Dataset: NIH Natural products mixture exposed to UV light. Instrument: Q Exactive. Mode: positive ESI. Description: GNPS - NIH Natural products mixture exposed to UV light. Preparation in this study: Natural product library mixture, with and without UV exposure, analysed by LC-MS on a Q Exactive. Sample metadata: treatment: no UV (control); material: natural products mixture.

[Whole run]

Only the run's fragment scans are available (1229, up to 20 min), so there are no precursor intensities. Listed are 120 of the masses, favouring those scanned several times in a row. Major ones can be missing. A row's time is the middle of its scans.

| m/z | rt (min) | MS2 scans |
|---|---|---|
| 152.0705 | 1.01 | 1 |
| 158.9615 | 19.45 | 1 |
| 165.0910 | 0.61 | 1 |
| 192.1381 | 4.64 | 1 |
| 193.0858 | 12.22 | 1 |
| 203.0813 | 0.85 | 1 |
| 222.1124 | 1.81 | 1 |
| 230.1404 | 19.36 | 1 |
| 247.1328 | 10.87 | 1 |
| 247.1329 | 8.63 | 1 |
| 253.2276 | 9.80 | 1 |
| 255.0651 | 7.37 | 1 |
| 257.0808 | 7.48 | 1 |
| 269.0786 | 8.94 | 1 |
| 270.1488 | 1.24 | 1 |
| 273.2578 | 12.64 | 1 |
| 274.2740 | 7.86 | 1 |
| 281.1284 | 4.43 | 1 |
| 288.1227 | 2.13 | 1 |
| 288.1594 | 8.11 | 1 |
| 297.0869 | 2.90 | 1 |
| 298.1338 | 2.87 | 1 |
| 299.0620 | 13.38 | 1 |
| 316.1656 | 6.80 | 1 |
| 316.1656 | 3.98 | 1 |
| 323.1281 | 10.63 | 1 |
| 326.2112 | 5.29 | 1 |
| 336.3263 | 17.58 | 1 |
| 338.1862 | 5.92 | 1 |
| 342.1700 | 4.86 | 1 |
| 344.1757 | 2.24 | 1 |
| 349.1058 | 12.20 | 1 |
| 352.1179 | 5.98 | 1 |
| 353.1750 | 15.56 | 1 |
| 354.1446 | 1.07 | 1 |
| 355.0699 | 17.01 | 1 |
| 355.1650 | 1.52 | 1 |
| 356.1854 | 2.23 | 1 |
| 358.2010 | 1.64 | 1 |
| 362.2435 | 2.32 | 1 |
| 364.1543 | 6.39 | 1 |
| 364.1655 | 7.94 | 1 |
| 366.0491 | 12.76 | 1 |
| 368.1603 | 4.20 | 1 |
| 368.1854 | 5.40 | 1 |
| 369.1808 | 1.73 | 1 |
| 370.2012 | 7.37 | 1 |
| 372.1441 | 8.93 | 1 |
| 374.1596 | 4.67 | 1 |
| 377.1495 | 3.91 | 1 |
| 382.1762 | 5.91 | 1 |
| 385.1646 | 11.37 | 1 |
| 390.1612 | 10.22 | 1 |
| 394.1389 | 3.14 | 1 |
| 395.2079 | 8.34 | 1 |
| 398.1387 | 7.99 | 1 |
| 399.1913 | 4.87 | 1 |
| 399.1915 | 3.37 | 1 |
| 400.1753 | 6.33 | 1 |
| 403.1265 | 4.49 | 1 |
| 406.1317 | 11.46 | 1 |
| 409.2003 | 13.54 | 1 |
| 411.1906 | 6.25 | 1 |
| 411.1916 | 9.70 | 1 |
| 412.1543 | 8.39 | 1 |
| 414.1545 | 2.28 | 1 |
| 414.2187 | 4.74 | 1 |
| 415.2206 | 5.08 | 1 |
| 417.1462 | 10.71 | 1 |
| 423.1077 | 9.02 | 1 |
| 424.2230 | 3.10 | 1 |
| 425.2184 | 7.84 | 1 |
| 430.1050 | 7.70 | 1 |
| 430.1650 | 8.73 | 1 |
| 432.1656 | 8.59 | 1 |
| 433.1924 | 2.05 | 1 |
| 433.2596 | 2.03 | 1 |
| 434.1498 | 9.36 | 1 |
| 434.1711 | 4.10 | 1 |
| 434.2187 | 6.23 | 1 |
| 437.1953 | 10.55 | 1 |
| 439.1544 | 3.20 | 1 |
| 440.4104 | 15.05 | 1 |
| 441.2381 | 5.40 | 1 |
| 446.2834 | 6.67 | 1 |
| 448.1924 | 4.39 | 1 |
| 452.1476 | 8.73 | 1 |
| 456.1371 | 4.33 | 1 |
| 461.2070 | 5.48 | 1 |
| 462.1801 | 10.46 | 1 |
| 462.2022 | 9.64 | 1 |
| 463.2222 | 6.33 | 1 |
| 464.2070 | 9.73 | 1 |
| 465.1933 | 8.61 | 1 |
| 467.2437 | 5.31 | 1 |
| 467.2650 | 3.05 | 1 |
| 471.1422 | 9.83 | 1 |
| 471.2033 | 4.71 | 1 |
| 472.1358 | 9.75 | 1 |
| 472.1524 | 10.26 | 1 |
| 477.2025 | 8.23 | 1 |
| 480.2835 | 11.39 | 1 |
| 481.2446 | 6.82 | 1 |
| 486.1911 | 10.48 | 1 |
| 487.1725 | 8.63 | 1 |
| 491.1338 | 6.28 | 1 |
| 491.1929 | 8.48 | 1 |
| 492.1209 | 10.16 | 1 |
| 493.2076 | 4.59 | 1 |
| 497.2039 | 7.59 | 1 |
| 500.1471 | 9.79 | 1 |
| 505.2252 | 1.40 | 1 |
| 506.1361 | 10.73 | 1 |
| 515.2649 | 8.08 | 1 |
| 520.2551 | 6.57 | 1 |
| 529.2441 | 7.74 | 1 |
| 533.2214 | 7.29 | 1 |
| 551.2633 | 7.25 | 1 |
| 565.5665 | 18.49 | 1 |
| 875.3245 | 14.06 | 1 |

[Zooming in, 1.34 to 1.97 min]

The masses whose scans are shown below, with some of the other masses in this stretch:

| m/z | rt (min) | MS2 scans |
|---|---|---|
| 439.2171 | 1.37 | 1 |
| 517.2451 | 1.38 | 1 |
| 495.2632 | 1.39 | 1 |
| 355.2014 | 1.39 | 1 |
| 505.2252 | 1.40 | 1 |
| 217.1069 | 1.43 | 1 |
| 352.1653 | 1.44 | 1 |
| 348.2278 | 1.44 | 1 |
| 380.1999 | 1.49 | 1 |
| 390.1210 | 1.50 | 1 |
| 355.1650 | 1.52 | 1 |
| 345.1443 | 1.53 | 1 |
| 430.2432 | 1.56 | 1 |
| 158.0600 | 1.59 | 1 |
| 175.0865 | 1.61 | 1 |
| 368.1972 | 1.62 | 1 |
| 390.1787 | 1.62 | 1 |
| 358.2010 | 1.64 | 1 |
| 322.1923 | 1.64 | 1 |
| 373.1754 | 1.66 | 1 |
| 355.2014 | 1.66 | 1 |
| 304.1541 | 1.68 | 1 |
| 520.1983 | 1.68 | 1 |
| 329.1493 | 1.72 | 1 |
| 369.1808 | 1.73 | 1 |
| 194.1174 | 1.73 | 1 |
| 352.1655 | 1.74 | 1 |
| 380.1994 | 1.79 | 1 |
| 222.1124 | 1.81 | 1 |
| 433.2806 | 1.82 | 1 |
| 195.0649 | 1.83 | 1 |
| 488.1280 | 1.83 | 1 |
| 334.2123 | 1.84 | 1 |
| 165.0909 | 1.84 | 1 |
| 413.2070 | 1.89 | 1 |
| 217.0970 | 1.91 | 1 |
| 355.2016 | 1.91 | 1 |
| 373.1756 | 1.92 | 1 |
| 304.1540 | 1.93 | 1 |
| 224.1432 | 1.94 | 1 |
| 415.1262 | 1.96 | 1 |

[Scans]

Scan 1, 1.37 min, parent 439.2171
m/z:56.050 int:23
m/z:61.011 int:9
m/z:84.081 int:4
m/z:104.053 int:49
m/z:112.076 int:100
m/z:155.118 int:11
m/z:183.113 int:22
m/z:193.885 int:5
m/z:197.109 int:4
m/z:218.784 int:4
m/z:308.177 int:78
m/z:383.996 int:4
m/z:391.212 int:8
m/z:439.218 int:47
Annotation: [M+H]+ of C21H31FN4O3S; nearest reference CSCCC(N)C(=O)N1CCC(C(=O)NC(C)C(=O)NCc2ccc(F)cc2)CC1, or a close isomer.
Assigned peaks: m/z 104.053 C4H10NS+; m/z 112.076 C6H10NO+; m/z 155.118 C8H15N2O+; m/z 197.109 C10H14FN2O+; m/z 308.177 C16H23FN3O2+; m/z 439.218 C21H32FN4O3S+ precursor

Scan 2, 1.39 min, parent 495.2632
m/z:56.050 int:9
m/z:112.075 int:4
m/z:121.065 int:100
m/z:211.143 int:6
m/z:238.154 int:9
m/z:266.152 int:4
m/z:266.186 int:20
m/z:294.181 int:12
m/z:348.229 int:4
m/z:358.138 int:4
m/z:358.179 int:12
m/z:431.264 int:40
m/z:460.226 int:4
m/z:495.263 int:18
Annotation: Small ions: 121.065 C8H9O+. Formula candidates: C24H39N4O5S+ 0.09.

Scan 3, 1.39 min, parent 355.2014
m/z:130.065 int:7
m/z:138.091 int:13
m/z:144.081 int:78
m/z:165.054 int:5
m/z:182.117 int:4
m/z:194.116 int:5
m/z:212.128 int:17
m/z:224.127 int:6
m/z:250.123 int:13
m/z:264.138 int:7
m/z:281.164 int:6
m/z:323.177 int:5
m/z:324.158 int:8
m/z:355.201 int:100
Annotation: The ion is C21H27N2O3+.
Assigned peaks: m/z 130.065 C9H8N+; m/z 138.091 C8H12NO+; m/z 144.081 C10H10N+; m/z 165.054 C9H9O3+; m/z 182.117 C10H16NO2+; m/z 212.128 C11H18NO3+; m/z 224.127 C12H18NO3+; m/z 250.123 C17H16NO+; m/z 264.138 C18H18NO+ (loss of C3H9NO2); m/z 281.164 C18H21N2O+ (loss of C3H6O2); m/z 355.201 C21H27N2O3+ precursor

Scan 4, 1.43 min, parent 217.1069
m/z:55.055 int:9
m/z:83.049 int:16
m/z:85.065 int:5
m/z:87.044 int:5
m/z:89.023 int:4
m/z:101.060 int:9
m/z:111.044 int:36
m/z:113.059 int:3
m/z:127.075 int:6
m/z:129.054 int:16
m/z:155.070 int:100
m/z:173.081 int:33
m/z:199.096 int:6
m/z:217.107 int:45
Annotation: The ion is C10H17O5+.
Assigned peaks: m/z 55.055 C4H7+; m/z 83.049 C5H7O+; m/z 85.065 C5H9O+; m/z 87.044 C4H7O2+; m/z 101.060 C5H9O2+; m/z 111.044 C6H7O2+; m/z 127.075 C7H11O2+ (loss of C3H6O3); m/z 129.054 C6H9O3+ (loss of C4H8O2); m/z 155.070 C8H11O3+ (loss of C2H6O2); m/z 173.081 C8H13O4+ (loss of C2H4O); m/z 199.096 C10H15O4+ (loss of H2O); m/z 217.107 C10H17O5+ precursor

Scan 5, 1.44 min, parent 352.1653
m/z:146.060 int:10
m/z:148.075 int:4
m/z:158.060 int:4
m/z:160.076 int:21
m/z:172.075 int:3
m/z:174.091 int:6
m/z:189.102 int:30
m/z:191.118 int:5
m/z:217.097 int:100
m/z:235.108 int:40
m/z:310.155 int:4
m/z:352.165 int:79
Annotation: Likely formula C20H21N3O3 ([M+H]+, ion C20H22N3O3+).
Possible structures for C20H21N3O3 [M+H]+ (probability): CC(=O)c1cccc(NC(=O)N2CC3CC(C2)c2cccc(=O)n2C3)c1 (0.14); CC(=O)c1ccc(NC(=O)N2CC3CC(C2)c2cccc(=O)n2C3)cc1 (0.10); other (0.76)
Assigned peaks: m/z 146.060 C9H8NO+; m/z 160.076 C10H10NO+; m/z 174.091 C11H12NO+; m/z 189.102 C11H13N2O+; m/z 191.118 C11H15N2O+; m/z 217.097 C12H13N2O2+; m/z 235.108 C12H15N2O3+; m/z 310.155 C18H20N3O2+ (loss of C2H2O); m/z 352.165 C20H22N3O3+ precursor

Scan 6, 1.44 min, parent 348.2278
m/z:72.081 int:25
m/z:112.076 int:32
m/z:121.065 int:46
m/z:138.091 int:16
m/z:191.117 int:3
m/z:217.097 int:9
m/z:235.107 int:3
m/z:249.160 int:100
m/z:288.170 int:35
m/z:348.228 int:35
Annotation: Likely formula C19H29N3O3 ([M+H]+, ion C19H30N3O3+).
Assigned peaks: m/z 72.081 C4H10N+; m/z 112.076 C6H10NO+; m/z 121.065 C8H9O+; m/z 138.091 C8H12NO+; m/z 217.097 C12H13N2O2+; m/z 249.160 C14H21N2O2+ (loss of C5H9NO); m/z 288.170 C16H22N3O2+ (loss of C3H8O); m/z 348.228 C19H30N3O3+ precursor

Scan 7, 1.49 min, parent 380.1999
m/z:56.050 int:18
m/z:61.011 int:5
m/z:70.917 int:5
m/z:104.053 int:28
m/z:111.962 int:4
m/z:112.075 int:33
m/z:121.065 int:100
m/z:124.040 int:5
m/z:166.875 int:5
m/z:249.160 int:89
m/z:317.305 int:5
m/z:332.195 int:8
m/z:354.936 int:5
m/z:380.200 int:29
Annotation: [M+H]+ of C19H29N3O3S, probably COc1ccc(CNC(=O)C2CCN(C(=O)C(N)CCSC)CC2)cc1.
Possible structures for C19H29N3O3S [M+H]+ (probability): COc1ccc(CNC(=O)C2CCN(C(=O)C(N)CCSC)CC2)cc1 (0.79); other (0.21)
Assigned peaks: m/z 56.050 C3H6N+; m/z 61.011 C2H5S+; m/z 104.053 C4H10NS+ (piece *C(N)CCSC); m/z 112.075 C6H10NO+; m/z 121.065 C8H9O+ methoxybenzyl; m/z 124.040 C6H6NO2+; m/z 249.160 C14H21N2O2+ (piece *N1CCC(C(=O)NCc2ccc(OC)cc2)CC1); m/z 380.200 C19H30N3O3S+ precursor

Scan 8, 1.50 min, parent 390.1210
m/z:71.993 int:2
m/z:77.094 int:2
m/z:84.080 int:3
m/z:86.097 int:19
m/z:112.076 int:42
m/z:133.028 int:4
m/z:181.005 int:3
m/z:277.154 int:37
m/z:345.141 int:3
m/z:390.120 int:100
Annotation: Appears at about the same time as scan 5, and the two masses fit one molecule, C20H21N3O3, as [M+H]+ there and [M+K]+ here. Tentatively CC(=O)c1ccc(NC(=O)N2CC3CC(C2)c2cccc(=O)n2C3)cc1 or a related isomer (C20H21N3O3, [M+K]+). This ion alone may not settle the call.
Assigned peaks: m/z 84.080 C5H10N+; m/z 86.097 C5H12N+; m/z 112.076 C6H10NO+; m/z 133.028 C8H5O2+; m/z 181.005 C10H6KO+; m/z 390.120 C20H21KN3O3+ precursor

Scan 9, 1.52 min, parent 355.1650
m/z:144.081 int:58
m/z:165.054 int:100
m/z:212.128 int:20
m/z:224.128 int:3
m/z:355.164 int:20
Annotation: Likely formula C20H22N2O4 ([M+H]+, ion C20H23N2O4+).
Assigned peaks: m/z 144.081 C10H10N+; m/z 165.054 C9H9O3+; m/z 212.128 C11H18NO3+; m/z 355.164 C20H23N2O4+ precursor

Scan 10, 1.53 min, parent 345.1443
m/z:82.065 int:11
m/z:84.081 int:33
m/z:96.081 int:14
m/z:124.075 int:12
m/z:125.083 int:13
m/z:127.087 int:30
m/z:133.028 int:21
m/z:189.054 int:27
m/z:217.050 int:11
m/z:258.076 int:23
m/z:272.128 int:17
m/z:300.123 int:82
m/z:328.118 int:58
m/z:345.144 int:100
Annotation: [M+H]+ of C18H20N2O5, probably Cc1cc(=O)oc2cc(OCC(=O)N3CCC(C(N)=O)CC3)ccc12. Class: Coumarins and derivatives.
Possible structures for C18H20N2O5 [M+H]+ (probability): Cc1cc(=O)oc2cc(OCC(=O)N3CCC(C(N)=O)CC3)ccc12 (0.78); other (0.22)
Assigned peaks: m/z 82.065 C5H8N+; m/z 84.081 C5H10N+ tetrahydropyridinium (piperidine type); m/z 96.081 C6H10N+; m/z 124.075 C7H10NO+; m/z 127.087 C6H11N2O+ (piece *N1CCC(C(N)=O)CC1); m/z 133.028 C8H5O2+; m/z 189.054 C11H9O3+ (piece *COc1ccc2c(C)cc(=O)oc2c1); m/z 217.050 C12H9O4+ (piece *C(=O)COc1ccc2c(C)cc(=O)oc2c1); m/z 258.076 C14H12NO4+ (loss of C4H9NO); m/z 272.128 C16H18NO3+ (loss of C2H3NO2); m/z 300.123 C17H18NO4+ (loss of CH3NO); m/z 328.118 C18H18NO5+ (loss of NH3); m/z 345.144 C18H21N2O5+ precursor

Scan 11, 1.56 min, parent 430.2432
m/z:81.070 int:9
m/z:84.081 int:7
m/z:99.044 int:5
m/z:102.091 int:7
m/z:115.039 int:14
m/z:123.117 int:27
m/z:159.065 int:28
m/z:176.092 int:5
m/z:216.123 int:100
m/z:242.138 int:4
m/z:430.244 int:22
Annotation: [M+H]+ of C21H35NO8, probably COC(=O)CCC(=O)OCCN1C(C)(C)CC(OC(=O)CCC(=O)OC)CC1(C)C. Class: Carboxylic acids and derivatives.
Possible structures for C21H35NO8 [M+H]+ (probability): COC(=O)CCC(=O)OCCN1C(C)(C)CC(OC(=O)CCC(=O)OC)CC1(C)C (0.78); other (0.22)
Assigned peaks: m/z 81.070 C6H9+; m/z 84.081 C5H10N+ tetrahydropyridinium (piperidine type); m/z 99.044 C5H7O2+; m/z 102.091 C5H12NO+; m/z 115.039 C5H7O3+ (piece *C(=O)CCC(=O)OC); m/z 123.117 C9H15+; m/z 159.065 C7H11O4+ (piece *CCOC(=O)CCC(=O)OC); m/z 176.092 C7H14NO4+; m/z 216.123 C10H18NO4+; m/z 242.138 C12H20NO4+; m/z 430.244 C21H36NO8+ precursor

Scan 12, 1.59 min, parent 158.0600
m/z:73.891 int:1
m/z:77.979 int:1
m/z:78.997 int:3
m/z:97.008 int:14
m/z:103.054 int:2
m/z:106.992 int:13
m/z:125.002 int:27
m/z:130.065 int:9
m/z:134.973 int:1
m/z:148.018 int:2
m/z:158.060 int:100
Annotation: The ion is C10H8NO+.

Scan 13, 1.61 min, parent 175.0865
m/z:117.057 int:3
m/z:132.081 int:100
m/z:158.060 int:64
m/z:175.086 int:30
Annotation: Tentatively 1-methyl-1H-indole-3-carboxamide, Cn1cc(C(N)=O)c2ccccc21 (C10H10N2O, [M+H]+).
Possible structures for C10H10N2O [M+H]+ (probability): 1-methyl-1H-indole-3-carboxamide, Cn1cc(C(N)=O)c2ccccc21 (0.62); other (0.38)
Assigned peaks: m/z 132.081 C9H10N+ (loss of HNCO); m/z 158.060 C10H8NO+ (loss of NH3); m/z 175.086 C10H11N2O+ precursor

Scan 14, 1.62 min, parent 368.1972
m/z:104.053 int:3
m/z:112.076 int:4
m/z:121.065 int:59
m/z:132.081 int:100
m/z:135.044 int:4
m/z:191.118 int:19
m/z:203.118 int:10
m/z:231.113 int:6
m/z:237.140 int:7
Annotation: The ion is C21H26N3O3+.
Assigned peaks: m/z 121.065 C8H9O+; m/z 132.081 C9H10N+; m/z 191.118 C11H15N2O+; m/z 203.118 C12H15N2O+; m/z 231.113 C13H15N2O2+

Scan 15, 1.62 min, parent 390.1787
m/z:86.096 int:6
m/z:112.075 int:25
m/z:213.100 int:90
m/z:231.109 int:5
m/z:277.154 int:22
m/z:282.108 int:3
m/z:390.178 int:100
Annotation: Ion formula probably C21H25N3NaO3+.
Assigned peaks: m/z 86.096 C5H12N+; m/z 112.075 C6H10NO+; m/z 213.100 C11H14N2NaO+; m/z 277.154 C15H21N2O3+; m/z 390.178 C21H25N3NaO3+ precursor

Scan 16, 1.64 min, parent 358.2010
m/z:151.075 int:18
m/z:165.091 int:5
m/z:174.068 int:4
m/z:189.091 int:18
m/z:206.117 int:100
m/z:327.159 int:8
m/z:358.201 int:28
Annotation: Putatively Laudanosine (C21H27NO4, [M+H]+): COc1ccc(CC2c3cc(OC)c(OC)cc3CCN2C)cc1OC.
Assigned peaks: m/z 151.075 C9H11O2+ (piece *Cc1ccc(OC)c(OC)c1); m/z 165.091 C10H13O2+; m/z 189.091 C12H13O2+; m/z 206.117 C12H16NO2+ (piece *C1c2cc(OC)c(OC)cc2CCN1C); m/z 327.159 C20H23O4+ (loss of CH5N); m/z 358.201 C21H28NO4+ precursor

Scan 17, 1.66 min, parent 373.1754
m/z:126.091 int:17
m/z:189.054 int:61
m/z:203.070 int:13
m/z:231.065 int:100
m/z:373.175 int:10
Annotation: Tentatively Cc1c(CCC(=O)NCCCN2CCCC2=O)c(=O)oc2cc(O)ccc12 (C20H24N2O5, [M+H]+).
Possible structures for C20H24N2O5 [M+H]+ (probability): Cc1c(CCC(=O)NCCCN2CCCC2=O)c(=O)oc2cc(O)ccc12 (0.50); other (0.50)
Assigned peaks: m/z 126.091 C7H12NO+; m/z 189.054 C11H9O3+; m/z 203.070 C12H11O3+; m/z 231.065 C13H11O4+; m/z 373.175 C20H25N2O5+ precursor

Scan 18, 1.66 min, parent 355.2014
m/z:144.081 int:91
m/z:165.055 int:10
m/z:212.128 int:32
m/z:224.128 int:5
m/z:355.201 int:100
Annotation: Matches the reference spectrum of Yohimbine. Formula C21H26N2O3, ion [M+H]+, structure COC(=O)C1C(O)CCC2CN3CCc4c([nH]c5ccccc45)C3CC21. A positional isomer or stereoisomer could give the same spectrum.
Assigned peaks: m/z 144.081 C10H10N+; m/z 212.128 C11H18NO3+; m/z 224.128 C12H18NO3+; m/z 355.201 C21H27N2O3+ precursor

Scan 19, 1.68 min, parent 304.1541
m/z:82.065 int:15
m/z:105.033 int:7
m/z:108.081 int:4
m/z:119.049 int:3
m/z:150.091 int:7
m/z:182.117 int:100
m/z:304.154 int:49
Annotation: C17H21NO4, seen as [M+H]+. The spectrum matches Cocaine, O(C(=O)c1ccccc1)C1CC2CCC(C1C(=O)OC)N2C (MSI level 2).
Assigned peaks: m/z 82.065 C5H8N+; m/z 105.033 C7H5O+ benzoyl; m/z 108.081 C7H10N+; m/z 119.049 C8H7O+; m/z 150.091 C9H12NO+; m/z 182.117 C10H16NO2+ (piece *C1CC2CCC(C1C(=O)OC)N2C); m/z 304.154 C17H22NO4+ precursor

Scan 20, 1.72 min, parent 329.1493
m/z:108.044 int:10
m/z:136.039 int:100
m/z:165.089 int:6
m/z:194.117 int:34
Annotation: Tentatively COc1cc2c(cc1OC)CN(C(=O)Cn1ccccc1=O)CC2 (C18H20N2O4, [M+H]+).
Possible structures for C18H20N2O4 [M+H]+ (probability): COc1cc2c(cc1OC)CN(C(=O)Cn1ccccc1=O)CC2 (0.65); other (0.35)
Assigned peaks: m/z 108.044 C6H6NO+; m/z 136.039 C7H6NO2+; m/z 194.117 C11H16NO2+

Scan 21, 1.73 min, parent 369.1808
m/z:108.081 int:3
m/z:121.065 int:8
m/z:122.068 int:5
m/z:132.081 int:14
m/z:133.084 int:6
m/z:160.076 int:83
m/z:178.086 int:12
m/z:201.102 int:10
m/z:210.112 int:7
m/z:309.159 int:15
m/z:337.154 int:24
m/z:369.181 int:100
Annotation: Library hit: Mitraphylline; C21H24N2O4; [M+H]+; COC(=O)C1=COC(C)C2CN3CCC4(C(=O)Nc5ccccc54)C3CC12. No standard was run, so an isomer is possible.
Assigned peaks: m/z 108.081 C7H10N+; m/z 132.081 C9H10N+; m/z 160.076 C10H10NO+; m/z 178.086 C10H12NO2+; m/z 201.102 C12H13N2O+; m/z 210.112 C11H16NO3+; m/z 309.159 C19H21N2O2+ (piece *C1=COC(C)C2CN3CCC4(C(=O)Nc5ccccc54)C3CC12); m/z 337.154 C20H21N2O3+ (loss of CH4O); m/z 369.181 C21H25N2O4+ precursor

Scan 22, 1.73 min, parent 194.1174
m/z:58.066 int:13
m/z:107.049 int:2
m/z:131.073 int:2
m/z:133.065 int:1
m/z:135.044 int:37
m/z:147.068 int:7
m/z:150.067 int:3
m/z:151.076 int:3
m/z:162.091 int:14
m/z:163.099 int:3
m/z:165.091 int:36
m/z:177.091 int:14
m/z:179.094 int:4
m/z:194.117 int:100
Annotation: The ion is C11H16NO2+.
Assigned peaks: m/z 58.066 C3H8N+; m/z 107.049 C7H7O+ (loss of C4H9NO); m/z 135.044 C8H7O2+ (loss of C3H9N); m/z 147.068 C9H9NO+•; m/z 151.076 C9H11O2+ (loss of C2H5N); m/z 162.091 C10H12NO+ (loss of CH4O); m/z 165.091 C10H13O2+ (loss of CH3N); m/z 177.091 C11H13O2+ (loss of NH3); m/z 194.117 C11H16NO2+ precursor

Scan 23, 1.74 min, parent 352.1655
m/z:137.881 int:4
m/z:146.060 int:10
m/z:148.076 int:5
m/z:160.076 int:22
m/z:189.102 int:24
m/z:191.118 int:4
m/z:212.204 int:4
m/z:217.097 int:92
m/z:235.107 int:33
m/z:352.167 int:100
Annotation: Likely formula C20H21N3O3 ([M+H]+, ion C20H22N3O3+). Class: Lupin alkaloids.
Possible structures for C20H21N3O3 [M+H]+ (probability): CC(=O)c1cccc(NC(=O)N2CC3CC(C2)c2cccc(=O)n2C3)c1 (0.14); CC(=O)c1ccc(NC(=O)N2CC3CC(C2)c2cccc(=O)n2C3)cc1 (0.10); other (0.76)
Assigned peaks: m/z 146.060 C9H8NO+; m/z 148.076 C9H10NO+; m/z 160.076 C10H10NO+; m/z 189.102 C11H13N2O+; m/z 191.118 C11H15N2O+; m/z 217.097 C12H13N2O2+; m/z 235.107 C12H15N2O3+; m/z 352.167 C20H22N3O3+ precursor

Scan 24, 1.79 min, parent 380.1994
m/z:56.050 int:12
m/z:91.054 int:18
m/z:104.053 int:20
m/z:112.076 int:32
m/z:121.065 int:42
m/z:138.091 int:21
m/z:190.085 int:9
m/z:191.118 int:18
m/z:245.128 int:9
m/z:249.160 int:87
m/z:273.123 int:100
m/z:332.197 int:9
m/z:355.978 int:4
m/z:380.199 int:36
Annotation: Small ions: 138.091 C8H12NO+, 121.065 C8H9O+, 112.076 C6H10NO+, 91.054 C7H7+, 56.050 C3H6N+.

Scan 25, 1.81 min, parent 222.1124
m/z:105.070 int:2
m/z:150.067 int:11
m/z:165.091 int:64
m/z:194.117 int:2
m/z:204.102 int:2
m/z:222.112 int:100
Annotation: The ion is C12H16NO3+.
Assigned peaks: m/z 150.067 C9H10O2+•; m/z 165.091 C10H13O2+ (loss of C2H3NO); m/z 222.112 C12H16NO3+ precursor

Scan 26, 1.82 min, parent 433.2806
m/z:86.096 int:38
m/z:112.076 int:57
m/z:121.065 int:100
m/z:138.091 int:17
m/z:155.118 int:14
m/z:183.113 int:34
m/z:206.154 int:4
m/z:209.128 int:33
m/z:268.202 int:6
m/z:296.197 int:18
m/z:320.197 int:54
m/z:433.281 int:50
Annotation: Level 2: C23H36N4O4 | [M+H]+ | C(C)(NC(=O)C1CCN(C(=O)C(N)CC(C)C)CC1)C(=O)NCc1ccccc1OC Regioisomers cannot be ruled out by MS2.
Assigned peaks: m/z 112.076 C6H10NO+; m/z 121.065 C8H9O+; m/z 138.091 C8H12NO+; m/z 155.118 C8H15N2O+; m/z 183.113 C9H15N2O2+; m/z 206.154 C13H20NO+; m/z 209.128 C11H17N2O2+; m/z 268.202 C14H26N3O2+; m/z 296.197 C15H26N3O3+; m/z 320.197 C17H26N3O3+; m/z 433.281 C23H37N4O4+ precursor

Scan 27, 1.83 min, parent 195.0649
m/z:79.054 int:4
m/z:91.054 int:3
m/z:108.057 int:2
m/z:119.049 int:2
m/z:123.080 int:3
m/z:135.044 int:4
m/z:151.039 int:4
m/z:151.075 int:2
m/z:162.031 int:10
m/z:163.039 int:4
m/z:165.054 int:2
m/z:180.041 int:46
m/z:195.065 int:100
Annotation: Neutral formula C10H10O4 ([M+H]+); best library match Meconin, SMILES C1OC(=O)c2c1ccc(OC)c2OC.
Assigned peaks: m/z 79.054 C6H7+; m/z 91.054 C7H7+ benzyl/tropylium; m/z 119.049 C8H7O+ (loss of C2H4O3); m/z 123.080 C8H11O+ (loss of C2O3); m/z 135.044 C8H7O2+ methylenedioxybenzyl or methoxybenzoyl; m/z 151.039 C8H7O3+ (loss of C2H4O); m/z 151.075 C9H11O2+ (loss of CO2); m/z 162.031 C9H6O3+•; m/z 163.039 C9H7O3+ (loss of CH4O); m/z 165.054 C9H9O3+ (loss of CH2O); m/z 180.041 C9H8O4+•; m/z 195.065 C10H11O4+ precursor

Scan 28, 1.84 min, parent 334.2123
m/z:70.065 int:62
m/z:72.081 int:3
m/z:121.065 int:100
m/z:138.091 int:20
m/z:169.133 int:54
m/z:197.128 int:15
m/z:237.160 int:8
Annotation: Likely formula C18H27N3O3 ([M+H]+, ion C18H28N3O3+). Class: Carboxylic acids and derivatives.
Possible structures for C18H27N3O3 [M+H]+ (probability): COc1ccccc1CNC(=O)C(NC(=O)C1CCCN1)C(C)C (in silico) (0.15); other (0.85)
Assigned peaks: m/z 70.065 C4H8N+; m/z 121.065 C8H9O+; m/z 138.091 C8H12NO+; m/z 169.133 C9H17N2O+; m/z 197.128 C10H17N2O2+; m/z 237.160 C13H21N2O2+ (loss of C5H7NO)

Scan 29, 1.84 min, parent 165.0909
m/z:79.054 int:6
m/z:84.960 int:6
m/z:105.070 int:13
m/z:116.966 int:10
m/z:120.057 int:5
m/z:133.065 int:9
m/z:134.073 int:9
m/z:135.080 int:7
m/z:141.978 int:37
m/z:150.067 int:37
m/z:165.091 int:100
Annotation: Likely formula C10H12O2 ([M+H]+, ion C10H13O2+).
Possible structures for C10H12O2 [M+H]+ (probability): 4-cyclopropyl-2-methoxyphenol, COc1cc(C2CC2)ccc1O (0.16); 3,4-Dimethoxystyrene, C=Cc1ccc(OC)c(OC)c1 (0.11); Cc1c(C)c2c(C)c(C)c1OO2 (0.08); other (0.65)
Assigned peaks: m/z 79.054 C6H7+ (loss of C4H6O2); m/z 105.070 C8H9+ (loss of C2H4O2); m/z 120.057 C8H8O+•; m/z 133.065 C9H9O+ (loss of CH4O); m/z 134.073 C9H10O+•; m/z 135.080 C9H11O+ (loss of CH2O); m/z 150.067 C9H10O2+•; m/z 165.091 C10H13O2+ precursor

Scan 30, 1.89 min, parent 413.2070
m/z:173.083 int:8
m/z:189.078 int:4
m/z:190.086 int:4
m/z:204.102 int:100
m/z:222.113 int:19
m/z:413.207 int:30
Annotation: C23H28N2O5, [M+H]+: Reserpiline or an isomer (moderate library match). C1CN2CC3C(C)OC=C(C(=O)OC)C3CC2c2[nH]c3cc(OC)c(OC)cc3c21.
Assigned peaks: m/z 190.086 C11H12NO2+; m/z 204.102 C12H14NO2+; m/z 222.113 C12H16NO3+; m/z 413.207 C23H29N2O5+ precursor

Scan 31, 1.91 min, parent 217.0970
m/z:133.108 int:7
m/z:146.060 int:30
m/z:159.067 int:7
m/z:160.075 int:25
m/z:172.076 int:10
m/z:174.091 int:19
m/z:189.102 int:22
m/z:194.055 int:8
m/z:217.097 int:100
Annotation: The ion is C12H13N2O2+.
Assigned peaks: m/z 146.060 C9H8NO+ (loss of C3H5NO); m/z 159.067 C10H9NO+•; m/z 160.075 C10H10NO+ (loss of C2H3NO); m/z 172.076 C11H10NO+ (loss of CH3NO); m/z 174.091 C11H12NO+ (loss of HNCO); m/z 189.102 C11H13N2O+ (loss of CO); m/z 217.097 C12H13N2O2+ precursor

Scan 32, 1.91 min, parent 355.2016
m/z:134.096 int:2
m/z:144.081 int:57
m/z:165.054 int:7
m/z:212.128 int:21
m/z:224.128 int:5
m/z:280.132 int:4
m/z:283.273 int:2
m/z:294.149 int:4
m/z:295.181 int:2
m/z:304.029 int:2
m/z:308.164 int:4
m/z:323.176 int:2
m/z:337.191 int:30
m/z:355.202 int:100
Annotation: The ion is C21H27N2O3+.
Assigned peaks: m/z 144.081 C10H10N+; m/z 165.054 C9H9O3+; m/z 212.128 C11H18NO3+; m/z 224.128 C12H18NO3+; m/z 280.132 C18H18NO2+ (loss of C3H9NO); m/z 294.149 C19H20NO2+ (loss of C2H7NO); m/z 295.181 C19H23N2O+ (loss of C2H4O2); m/z 308.164 C20H22NO2+ (loss of CH5NO); m/z 323.176 C20H23N2O2+ (loss of CH4O); m/z 337.191 C21H25N2O2+ (loss of H2O); m/z 355.202 C21H27N2O3+ precursor

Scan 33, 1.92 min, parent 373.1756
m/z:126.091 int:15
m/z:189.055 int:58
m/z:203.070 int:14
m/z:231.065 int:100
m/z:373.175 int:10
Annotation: Tentatively Cc1c(CCC(=O)NCCCN2CCCC2=O)c(=O)oc2cc(O)ccc12 (C20H24N2O5, [M+H]+).
Possible structures for C20H24N2O5 [M+H]+ (probability): Cc1c(CCC(=O)NCCCN2CCCC2=O)c(=O)oc2cc(O)ccc12 (0.50); other (0.50)
Assigned peaks: m/z 126.091 C7H12NO+; m/z 189.055 C11H9O3+; m/z 203.070 C12H11O3+; m/z 231.065 C13H11O4+; m/z 373.175 C20H25N2O5+ precursor

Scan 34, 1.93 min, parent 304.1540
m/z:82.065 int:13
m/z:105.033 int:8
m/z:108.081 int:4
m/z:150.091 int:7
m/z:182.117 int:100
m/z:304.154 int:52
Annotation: C17H21NO4, seen as [M+H]+. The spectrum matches Cocaine, COC(=O)C1C(OC(=O)c2ccccc2)CC2CCC1N2C (MSI level 2). A positional isomer or stereoisomer could give the same spectrum.
Assigned peaks: m/z 82.065 C5H8N+; m/z 105.033 C7H5O+ benzoyl; m/z 108.081 C7H10N+; m/z 150.091 C9H12NO+; m/z 182.117 C10H16NO2+ (piece *C1CC2CCC(C1C(=O)OC)N2C); m/z 304.154 C17H22NO4+ precursor

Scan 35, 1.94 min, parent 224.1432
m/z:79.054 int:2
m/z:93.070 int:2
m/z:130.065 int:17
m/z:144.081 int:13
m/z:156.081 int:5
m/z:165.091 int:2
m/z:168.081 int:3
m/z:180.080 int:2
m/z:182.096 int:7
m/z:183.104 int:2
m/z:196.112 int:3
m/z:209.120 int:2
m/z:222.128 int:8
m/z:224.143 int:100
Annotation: Likely formula C16H17N ([M+H]+, ion C16H18N+).
Assigned peaks: m/z 79.054 C6H7+; m/z 93.070 C7H9+; m/z 130.065 C9H8N+ (loss of C7H10); m/z 144.081 C10H10N+ (loss of C6H8); m/z 156.081 C11H10N+ (loss of C5H8); m/z 168.081 C12H10N+ (loss of C4H8); m/z 180.080 C13H10N+ (loss of C3H8); m/z 182.096 C13H12N+ (loss of C3H6); m/z 183.104 C13H13N+•; m/z 196.112 C14H14N+ (loss of C2H4); m/z 209.120 C15H15N+•; m/z 224.143 C16H18N+ precursor

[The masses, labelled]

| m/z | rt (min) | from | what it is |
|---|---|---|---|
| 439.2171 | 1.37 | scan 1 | tentatively CSCCC(N)C(=O)N1CCC(C(=O)NC(C)C(=O)NCc2ccc(F)cc2)CC1 or an isomer, C21H31FN4O3S [M+H]+ |
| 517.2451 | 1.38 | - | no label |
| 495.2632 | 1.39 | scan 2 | no label |
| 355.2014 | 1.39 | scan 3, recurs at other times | C21H27N2O3+ (perhaps background, or a peak's tail) |
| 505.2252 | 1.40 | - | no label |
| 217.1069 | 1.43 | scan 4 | C10H17O5+ |
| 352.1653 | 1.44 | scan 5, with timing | probably [M+H]+ of the molecule that gives 390.1210 (C20H21N3O3) |
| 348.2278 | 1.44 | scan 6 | probably C19H29N3O3 [M+H]+ |
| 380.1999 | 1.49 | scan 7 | likely COc1ccc(CNC(=O)C2CCN(C(=O)C(N)CCSC)CC2)cc1, C19H29N3O3S [M+H]+ |
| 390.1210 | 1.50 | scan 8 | tentatively CC(=O)c1ccc(NC(=O)N2CC3CC(C2)c2cccc(=O)n2C3)cc1 or an isomer, C20H21N3O3 [M+K]+ |
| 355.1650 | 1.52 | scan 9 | probably C20H22N2O4 [M+H]+ |
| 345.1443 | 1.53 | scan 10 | likely Cc1cc(=O)oc2cc(OCC(=O)N3CCC(C(N)=O)CC3)ccc12, C18H20N2O5 [M+H]+ |
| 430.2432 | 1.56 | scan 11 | likely COC(=O)CCC(=O)OCCN1C(C)(C)CC(OC(=O)CCC(=O)OC)CC1(C)C, C21H35NO8 [M+H]+, usually a lab contaminant |
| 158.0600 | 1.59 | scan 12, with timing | probably [M+H-NH3]+ of the molecule that gives 175.0865 (tentatively 1-methyl-1H-indole-3-carboxamide) |
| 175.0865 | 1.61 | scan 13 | tentatively 1-methyl-1H-indole-3-carboxamide, C10H10N2O [M+H]+ |
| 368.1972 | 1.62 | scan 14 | C21H26N3O3+ |
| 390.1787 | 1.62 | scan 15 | tentatively C21H25N3NaO3+ |
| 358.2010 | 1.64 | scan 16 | putatively Laudanosine, C21H27NO4 [M+H]+ |
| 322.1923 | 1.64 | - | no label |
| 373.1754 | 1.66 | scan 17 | tentatively Cc1c(CCC(=O)NCCCN2CCCC2=O)c(=O)oc2cc(O)ccc12, C20H24N2O5 [M+H]+ |
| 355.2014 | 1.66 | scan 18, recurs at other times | putatively Yohimbine, C21H26N2O3 [M+H]+ (perhaps background, or a peak's tail) |
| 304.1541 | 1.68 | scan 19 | putatively Cocaine, C17H21NO4 [M+H]+ |
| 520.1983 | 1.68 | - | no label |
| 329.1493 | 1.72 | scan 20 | tentatively COc1cc2c(cc1OC)CN(C(=O)Cn1ccccc1=O)CC2, C18H20N2O4 [M+H]+ |
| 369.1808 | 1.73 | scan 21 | putatively Mitraphylline, C21H24N2O4 [M+H]+ |
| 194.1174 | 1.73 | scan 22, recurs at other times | C11H16NO2+ (perhaps background, or a peak's tail) |
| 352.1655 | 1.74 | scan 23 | probably C20H21N3O3 [M+H]+ |
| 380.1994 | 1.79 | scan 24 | no label |
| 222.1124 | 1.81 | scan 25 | C12H16NO3+ |
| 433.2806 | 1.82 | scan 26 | putatively COc1ccccc1CNC(=O)C(C)NC(=O)C1CCN(C(=O)C(N)CC(C)C)CC1 or an isomer, C23H36N4O4 [M+H]+ |
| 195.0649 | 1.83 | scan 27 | putatively Meconin, C10H10O4 [M+H]+ |
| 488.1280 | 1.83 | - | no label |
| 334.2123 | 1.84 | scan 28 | probably C18H27N3O3 [M+H]+ |
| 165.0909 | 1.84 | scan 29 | probably C10H12O2 [M+H]+ |
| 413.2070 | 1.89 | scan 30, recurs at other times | tentatively Reserpiline or an isomer, C23H28N2O5 [M+H]+ (perhaps background, or a peak's tail) |
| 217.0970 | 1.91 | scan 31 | C12H13N2O2+ |
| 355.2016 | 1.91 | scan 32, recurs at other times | C21H27N2O3+ (perhaps background, or a peak's tail) |
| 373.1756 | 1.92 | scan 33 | tentatively Cc1c(CCC(=O)NCCCN2CCCC2=O)c(=O)oc2cc(O)ccc12, C20H24N2O5 [M+H]+ |
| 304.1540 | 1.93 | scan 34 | putatively Cocaine, C17H21NO4 [M+H]+ |
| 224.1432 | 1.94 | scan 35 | probably C16H17N [M+H]+ |
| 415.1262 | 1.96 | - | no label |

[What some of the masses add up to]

- At 1.50 min, 2 masses probably come from one molecule, tentatively CC(=O)c1ccc(NC(=O)N2CC3CC(C2)c2cccc(=O)n2C3)cc1 or an isomer (C20H21N3O3): 390.1210 [M+K]+ and 352.1653 [M+H]+.
- At 1.61 min, 2 masses probably come from one molecule, tentatively 1-methyl-1H-indole-3-carboxamide (C10H10N2O): 175.0865 [M+H]+ and 158.0600 [M+H-NH3]+.